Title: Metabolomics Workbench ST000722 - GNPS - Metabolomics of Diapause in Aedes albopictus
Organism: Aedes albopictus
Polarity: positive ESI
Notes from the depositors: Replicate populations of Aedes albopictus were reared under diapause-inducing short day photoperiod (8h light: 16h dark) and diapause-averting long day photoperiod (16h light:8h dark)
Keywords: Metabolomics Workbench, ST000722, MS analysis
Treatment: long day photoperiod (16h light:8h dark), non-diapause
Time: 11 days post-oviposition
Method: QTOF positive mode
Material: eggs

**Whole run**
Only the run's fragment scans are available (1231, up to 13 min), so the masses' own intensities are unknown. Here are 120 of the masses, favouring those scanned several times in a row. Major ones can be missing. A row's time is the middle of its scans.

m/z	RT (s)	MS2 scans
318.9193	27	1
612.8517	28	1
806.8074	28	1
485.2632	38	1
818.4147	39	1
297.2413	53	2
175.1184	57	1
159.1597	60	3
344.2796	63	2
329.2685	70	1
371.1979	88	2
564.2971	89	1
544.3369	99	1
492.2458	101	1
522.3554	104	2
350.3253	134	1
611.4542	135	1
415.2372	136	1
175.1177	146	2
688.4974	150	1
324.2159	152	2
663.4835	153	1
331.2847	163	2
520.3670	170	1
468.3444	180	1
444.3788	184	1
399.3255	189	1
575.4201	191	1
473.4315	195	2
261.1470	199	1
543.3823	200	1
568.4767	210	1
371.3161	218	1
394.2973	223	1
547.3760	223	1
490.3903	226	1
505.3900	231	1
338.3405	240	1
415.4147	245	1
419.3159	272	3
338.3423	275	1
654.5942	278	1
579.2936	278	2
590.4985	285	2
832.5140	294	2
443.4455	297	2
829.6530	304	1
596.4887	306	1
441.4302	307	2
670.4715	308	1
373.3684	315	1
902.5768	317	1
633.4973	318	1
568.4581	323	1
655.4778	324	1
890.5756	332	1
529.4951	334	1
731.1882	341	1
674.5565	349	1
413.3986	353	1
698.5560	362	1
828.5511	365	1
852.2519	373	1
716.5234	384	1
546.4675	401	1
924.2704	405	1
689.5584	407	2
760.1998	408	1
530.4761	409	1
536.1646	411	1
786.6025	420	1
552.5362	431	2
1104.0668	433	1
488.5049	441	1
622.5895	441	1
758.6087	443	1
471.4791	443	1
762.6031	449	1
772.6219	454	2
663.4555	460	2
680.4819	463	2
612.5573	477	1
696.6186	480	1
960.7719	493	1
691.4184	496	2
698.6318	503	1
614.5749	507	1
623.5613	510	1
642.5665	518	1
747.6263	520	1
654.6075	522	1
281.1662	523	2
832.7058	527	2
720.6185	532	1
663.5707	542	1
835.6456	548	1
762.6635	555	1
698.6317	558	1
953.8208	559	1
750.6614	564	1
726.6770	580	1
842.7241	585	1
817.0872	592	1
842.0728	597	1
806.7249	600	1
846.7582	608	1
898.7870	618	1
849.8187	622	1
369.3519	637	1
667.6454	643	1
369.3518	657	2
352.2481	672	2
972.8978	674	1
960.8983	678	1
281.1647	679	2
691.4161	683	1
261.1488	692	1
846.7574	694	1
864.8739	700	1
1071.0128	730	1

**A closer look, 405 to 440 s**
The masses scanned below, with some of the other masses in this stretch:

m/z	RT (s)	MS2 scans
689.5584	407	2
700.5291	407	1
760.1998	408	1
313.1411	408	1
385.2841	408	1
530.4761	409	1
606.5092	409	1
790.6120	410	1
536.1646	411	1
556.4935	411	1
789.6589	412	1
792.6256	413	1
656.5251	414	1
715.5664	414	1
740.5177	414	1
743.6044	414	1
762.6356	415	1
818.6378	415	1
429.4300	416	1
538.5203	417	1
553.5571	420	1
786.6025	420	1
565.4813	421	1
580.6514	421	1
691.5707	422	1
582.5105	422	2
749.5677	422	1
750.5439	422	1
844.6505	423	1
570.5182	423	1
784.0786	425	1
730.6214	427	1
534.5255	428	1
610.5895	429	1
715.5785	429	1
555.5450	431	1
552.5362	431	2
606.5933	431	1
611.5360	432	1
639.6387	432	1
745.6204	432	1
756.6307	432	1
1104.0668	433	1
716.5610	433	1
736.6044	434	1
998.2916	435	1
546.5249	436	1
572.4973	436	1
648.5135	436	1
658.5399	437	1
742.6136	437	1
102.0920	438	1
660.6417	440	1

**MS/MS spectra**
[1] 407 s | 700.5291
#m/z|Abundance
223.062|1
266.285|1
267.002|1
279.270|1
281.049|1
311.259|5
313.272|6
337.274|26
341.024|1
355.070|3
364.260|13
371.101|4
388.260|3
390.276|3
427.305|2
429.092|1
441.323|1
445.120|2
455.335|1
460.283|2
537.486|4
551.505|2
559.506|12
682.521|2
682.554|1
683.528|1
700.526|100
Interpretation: Tentatively the lipid PE O-34:3 (C39H74NO7P, [M+H]+). Estimated probability 0.54.
Peaks:
- 311.259 = C19H35O3+
- 313.272 = C19H37O3+
- 337.274 = C21H37O3+
- 364.260 = C18H39NO4P+
- 388.260 = C20H39NO4P+
- 390.276 = C20H41NO4P+
- 460.283 = C23H43NO6P+
- 537.486 = C34H65O4+
- 559.506 = C37H67O3+
- 700.526 = C39H75NO7P+ (precursor)

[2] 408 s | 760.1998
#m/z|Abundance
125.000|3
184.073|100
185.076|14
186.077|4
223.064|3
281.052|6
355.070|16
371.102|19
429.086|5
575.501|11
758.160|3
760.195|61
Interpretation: Likely siloxane background ion. A better scan would help confirm this. Estimated probability 0.93.

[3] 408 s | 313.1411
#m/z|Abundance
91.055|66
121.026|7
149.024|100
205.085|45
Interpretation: Likely Benzyl butyl phthalate, CCCCOC(=O)c1ccccc1C(=O)OCc1ccccc1 or a close isomer (C19H20O4, [M+H]+). Estimated probability 0.81. Likely class: Benzene and substituted derivatives.
Structure candidates for C19H20O4 [M+H]+, most likely first:
- 0.45 Benzyl butyl phthalate, CCCCOC(=O)c1ccccc1C(=O)OCc1ccccc1
- 0.55 other
Peaks:
- 91.055 = C7H7+
- 149.024 = C8H5O3+
- 205.085 = C12H13O3+

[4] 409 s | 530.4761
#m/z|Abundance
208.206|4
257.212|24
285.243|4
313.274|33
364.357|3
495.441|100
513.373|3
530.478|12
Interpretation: diacylglycerol; DG 12:0_16:0; C31H60O5; [M+NH4]+. Branching and the place of the chain on the backbone are not determined.
Peaks:
- 257.212 = C15H29O3+
- 285.243 = C17H33O3+
- 313.274 = C19H37O3+
- 495.441 = C31H59O4+ (loss of H2O + NH3)
- 530.478 = C31H64NO5+ (precursor)

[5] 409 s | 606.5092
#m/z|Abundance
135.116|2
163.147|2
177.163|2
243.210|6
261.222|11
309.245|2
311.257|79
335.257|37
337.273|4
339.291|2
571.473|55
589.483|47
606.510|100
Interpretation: diacylglycerol; DG 16:1_18:3; C37H64O5; [M+NH4]+. Chain lengths come from the fragments; sn-positions and double-bond positions are open.
Peaks:
- 243.210 = C18H27+
- 261.222 = C18H29O+
- 311.257 = C19H35O3+
- 335.257 = C21H35O3+
- 337.273 = C21H37O3+
- 571.473 = C37H63O4+ (loss of H2O + NH3)
- 589.483 = C37H65O5+ (loss of NH3)
- 606.510 = C37H68NO5+ (precursor)

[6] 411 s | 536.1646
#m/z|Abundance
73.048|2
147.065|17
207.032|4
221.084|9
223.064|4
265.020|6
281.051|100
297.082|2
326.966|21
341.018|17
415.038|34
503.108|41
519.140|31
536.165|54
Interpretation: Likely siloxane background ion. Estimated probability 0.95.

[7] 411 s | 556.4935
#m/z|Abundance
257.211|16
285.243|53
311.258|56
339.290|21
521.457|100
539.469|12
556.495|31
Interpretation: Fragments are those of a diacylglycerol. Mass fits DG 30:1, C33H62O5, as [M+NH4]+.
Peaks:
- 257.211 = C15H29O3+
- 285.243 = C17H33O3+
- 311.258 = C19H35O3+
- 339.290 = C21H39O3+
- 521.457 = C33H61O4+ (loss of H2O + NH3)
- 539.469 = C33H63O5+ (loss of NH3)
- 556.495 = C33H66NO5+ (precursor)

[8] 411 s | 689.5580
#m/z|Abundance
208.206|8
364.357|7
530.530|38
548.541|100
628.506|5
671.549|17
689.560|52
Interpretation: Ion C38H78N2O6P+, likely [M+H]+ of C38H77N2O6P; structure open. Estimated probability 0.97.
Peaks:
- 208.206 = C14H26N+
- 364.357 = C24H46NO+
- 530.530 = C36H68NO+
- 548.541 = C36H70NO2+
- 628.506 = C36H71NO5P+ (loss of C2H7NO)
- 671.549 = C38H76N2O5P+ (loss of H2O)
- 689.560 = C38H78N2O6P+ (precursor)

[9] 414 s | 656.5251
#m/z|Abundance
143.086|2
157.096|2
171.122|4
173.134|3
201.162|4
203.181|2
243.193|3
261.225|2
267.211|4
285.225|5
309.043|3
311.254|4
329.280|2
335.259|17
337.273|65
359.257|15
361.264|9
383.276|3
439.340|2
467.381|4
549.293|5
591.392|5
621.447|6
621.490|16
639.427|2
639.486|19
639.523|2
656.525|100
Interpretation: Composition C41H70NO5+; not identified further. Estimated probability 1.00. Likely class: Glycerolipids.
Peaks:
- 267.211 = C20H27+
- 335.259 = C21H35O3+
- 337.273 = C21H37O3+
- 359.257 = C23H35O3+
- 621.490 = C41H65O4+ (loss of H2O + NH3)
- 656.525 = C41H70NO5+ (precursor)

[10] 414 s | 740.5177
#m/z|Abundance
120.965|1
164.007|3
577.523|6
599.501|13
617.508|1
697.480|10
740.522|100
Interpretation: Likely the lipid PE 34:1 (C39H76NO8P, [M+Na]+). This ion alone may not settle the call. Estimated probability 0.74.
Peaks:
- 164.007 = C2H8NNaO4P+
- 599.501 = C37H68NaO4+
- 617.508 = C37H70NaO5+
- 697.480 = C37H71NaO8P+ (loss of C2H5N)
- 740.522 = C39H76NNaO8P+ (precursor)

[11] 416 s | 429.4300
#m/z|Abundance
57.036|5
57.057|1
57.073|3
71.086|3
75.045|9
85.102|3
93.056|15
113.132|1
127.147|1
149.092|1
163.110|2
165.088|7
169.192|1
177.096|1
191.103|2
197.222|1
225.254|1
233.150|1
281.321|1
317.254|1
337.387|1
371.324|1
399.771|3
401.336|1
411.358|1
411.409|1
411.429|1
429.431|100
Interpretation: Tentatively the lipid MG O-24:0 (C27H56O3, [M+H]+). Estimated probability 0.54.
Peaks:
- 71.086 = C5H11+
- 75.045 = C3H7O2+
- 85.102 = C6H13+
- 93.056 = C3H9O3+
- 113.132 = C8H17+
- 127.147 = C9H19+
- 281.321 = C20H41+
- 429.431 = C27H57O3+ (precursor)

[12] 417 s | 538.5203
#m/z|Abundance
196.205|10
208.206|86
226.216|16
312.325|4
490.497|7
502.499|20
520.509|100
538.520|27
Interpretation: Tentatively the lipid Cer 34:1;O2 (C34H67NO3, [M+H]+). Estimated probability 0.66.
Peaks:
- 196.205 = C13H26N+
- 208.206 = C14H26N+
- 226.216 = C14H28NO+
- 490.497 = C33H64NO+ (loss of CH4O2)
- 502.499 = C34H64NO+ (loss of 2 H2O)
- 520.509 = C34H66NO2+ (loss of H2O)
- 538.520 = C34H68NO3+ (precursor)

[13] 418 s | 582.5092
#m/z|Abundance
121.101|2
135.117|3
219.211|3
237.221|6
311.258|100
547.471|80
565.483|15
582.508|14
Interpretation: diacylglycerol; DG 16:1_16:1; C35H64O5; [M+NH4]+.
Peaks:
- 237.221 = C16H29O+
- 311.258 = C19H35O3+
- 547.471 = C35H63O4+ (loss of H2O + NH3)
- 565.483 = C35H65O5+ (loss of NH3)
- 582.508 = C35H68NO5+ (precursor)

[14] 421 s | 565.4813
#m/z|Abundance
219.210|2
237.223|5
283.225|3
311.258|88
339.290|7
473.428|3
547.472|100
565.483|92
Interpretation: Elutes with scan 13, and together they fit one molecule, C35H64O5, as [M+NH4]+ there and [M+H]+ here. That would make the ion C35H65O5+.
Peaks:
- 311.258 = C19H35O3+
- 339.290 = C21H39O3+
- 547.472 = C35H63O4+ (loss of H2O)
- 565.483 = C35H65O5+ (precursor)

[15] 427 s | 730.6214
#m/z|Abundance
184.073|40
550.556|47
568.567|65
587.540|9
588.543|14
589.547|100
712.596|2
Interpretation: Precursor loses C6H10O5 to 568.567, C6H12O6 to 550.556. No formula scored well. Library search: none.

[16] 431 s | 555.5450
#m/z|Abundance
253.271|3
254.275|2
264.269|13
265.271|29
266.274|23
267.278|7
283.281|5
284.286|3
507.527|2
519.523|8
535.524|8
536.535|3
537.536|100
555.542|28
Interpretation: Ranked ion formulas (unconfirmed): C34H71N2O3+, score 0.90. If right, neutral C34H70N2O3, [M+H]+. Assuming C34H71N2O3+: assigned product ions: 537.536 C34H69N2O2+, 519.523 C34H67N2O+, 264.269 C18H34N+. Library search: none.

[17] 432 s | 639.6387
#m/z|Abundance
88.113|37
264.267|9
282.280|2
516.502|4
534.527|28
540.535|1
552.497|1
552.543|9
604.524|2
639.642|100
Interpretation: Low-mass fragments fit 88.113 C5H14N+. Ranked ion formulas (unconfirmed): C40H83N2O3+, score 0.17. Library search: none.

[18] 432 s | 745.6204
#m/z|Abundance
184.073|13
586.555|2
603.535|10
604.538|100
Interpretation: Composition C42H86N2O6P+; not identified further.

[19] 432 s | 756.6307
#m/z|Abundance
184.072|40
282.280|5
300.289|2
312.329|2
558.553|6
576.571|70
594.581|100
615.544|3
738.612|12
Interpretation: Ranked ion formulas (unconfirmed): C44H87NO6P+, score 0.31. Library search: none.

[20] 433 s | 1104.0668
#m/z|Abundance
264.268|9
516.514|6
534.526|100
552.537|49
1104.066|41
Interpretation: Best ion formula, uncertain: C70H139N2O6+. Much of the strong signal is not assigned to this ion.

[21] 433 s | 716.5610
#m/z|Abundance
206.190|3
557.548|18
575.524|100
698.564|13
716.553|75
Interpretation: Ranked ion formulas (unconfirmed): C40H79NO7P+, score 0.70. If right, neutral C40H78NO7P, [M+H]+. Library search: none.

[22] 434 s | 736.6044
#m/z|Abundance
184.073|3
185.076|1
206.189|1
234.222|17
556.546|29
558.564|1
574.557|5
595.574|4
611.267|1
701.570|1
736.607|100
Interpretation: Likely the lipid HexCer 38:2;O2 (C44H83NO8, [M+H-H2O]+). Estimated probability 0.88.
Peaks:
- 206.189 = C14H24N+
- 234.222 = C16H28N+
- 556.546 = C38H70NO+
- 574.557 = C38H72NO2+
- 736.607 = C44H82NO7+ (precursor)

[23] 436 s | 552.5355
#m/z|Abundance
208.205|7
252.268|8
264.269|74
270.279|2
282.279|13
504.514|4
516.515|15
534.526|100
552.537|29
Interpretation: Level 3: Cer 18:1;O2/17:0 | C35H69NO3 | [M+H]+.
Peaks:
- 208.205 = C14H26N+
- 252.268 = C17H34N+
- 264.269 = C18H34N+
- 282.279 = C18H36NO+
- 504.514 = C34H66NO+ (loss of CH4O2)
- 516.515 = C35H66NO+ (loss of 2 H2O)
- 534.526 = C35H68NO2+ (loss of H2O)
- 552.537 = C35H70NO3+ (precursor)

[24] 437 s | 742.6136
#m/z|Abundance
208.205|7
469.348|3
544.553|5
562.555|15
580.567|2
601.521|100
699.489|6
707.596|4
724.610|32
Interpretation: Best ion formula, uncertain: C43H84NO8+.

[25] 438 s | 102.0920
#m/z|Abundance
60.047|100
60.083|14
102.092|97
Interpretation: Best ion formula, uncertain: C5H12NO+.

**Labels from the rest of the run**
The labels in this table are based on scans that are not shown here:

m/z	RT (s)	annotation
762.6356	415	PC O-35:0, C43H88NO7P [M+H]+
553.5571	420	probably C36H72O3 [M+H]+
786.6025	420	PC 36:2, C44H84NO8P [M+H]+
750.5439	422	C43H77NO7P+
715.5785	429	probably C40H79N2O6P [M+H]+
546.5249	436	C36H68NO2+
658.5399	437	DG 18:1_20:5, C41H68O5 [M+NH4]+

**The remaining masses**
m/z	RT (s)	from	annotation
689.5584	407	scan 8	probably C38H77N2O6P [M+H]+
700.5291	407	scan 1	tentatively PE O-34:3, C39H74NO7P [M+H]+
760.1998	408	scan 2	probably a siloxane background ion
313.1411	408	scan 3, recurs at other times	likely Benzyl butyl phthalate or an isomer, C19H20O4 [M+H]+, usually a lab contaminant (perhaps background, or a peak's tail)
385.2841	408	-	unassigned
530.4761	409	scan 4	DG 12:0_16:0, C31H60O5 [M+NH4]+
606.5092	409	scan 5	DG 16:1_18:3, C37H64O5 [M+NH4]+
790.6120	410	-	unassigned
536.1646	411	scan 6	probably a siloxane background ion
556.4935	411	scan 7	DG 30:1, C33H62O5 [M+NH4]+
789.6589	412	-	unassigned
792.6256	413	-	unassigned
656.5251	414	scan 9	C41H70NO5+
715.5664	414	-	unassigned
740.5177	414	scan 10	likely PE 34:1, C39H76NO8P [M+Na]+
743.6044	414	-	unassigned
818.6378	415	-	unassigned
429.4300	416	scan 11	tentatively MG O-24:0, C27H56O3 [M+H]+
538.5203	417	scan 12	tentatively Cer 34:1;O2, C34H67NO3 [M+H]+
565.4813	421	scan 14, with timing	probably [M+H]+ of the molecule that gives 582.5105 (DG 16:1_16:1)
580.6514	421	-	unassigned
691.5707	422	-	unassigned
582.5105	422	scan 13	DG 16:1_16:1, C35H64O5 [M+NH4]+
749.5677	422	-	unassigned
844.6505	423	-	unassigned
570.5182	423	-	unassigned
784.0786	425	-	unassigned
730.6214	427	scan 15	unassigned
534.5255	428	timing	probably [M+H-H2O]+ of the molecule that gives 552.5362 (Cer 18:1;O2/17:0)
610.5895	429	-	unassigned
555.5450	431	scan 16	unassigned
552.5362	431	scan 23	Cer 18:1;O2/17:0, C35H69NO3 [M+H]+
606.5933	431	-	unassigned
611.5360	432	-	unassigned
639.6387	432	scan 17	unassigned
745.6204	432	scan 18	probably C42H86N2O6P+
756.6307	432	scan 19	unassigned
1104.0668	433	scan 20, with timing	probably [2M+H]+ of the molecule that gives 552.5362 (Cer 18:1;O2/17:0)
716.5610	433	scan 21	unassigned
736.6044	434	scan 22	likely HexCer 38:2;O2, C44H83NO8 [M+H-H2O]+
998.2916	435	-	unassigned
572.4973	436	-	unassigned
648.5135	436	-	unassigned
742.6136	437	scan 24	tentatively C43H84NO8+
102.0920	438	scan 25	tentatively C5H12NO+
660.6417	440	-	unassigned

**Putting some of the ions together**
- At 422 s, 2 masses probably come from one molecule, DG 16:1_16:1 (C35H64O5): 582.5105 [M+NH4]+ and 565.4813 [M+H]+.
- At 431 s, 3 masses probably come from one molecule, Cer 18:1;O2/17:0 (C35H69NO3): 552.5362 [M+H]+, 534.5255 [M+H-H2O]+ and 1104.0668 [2M+H]+.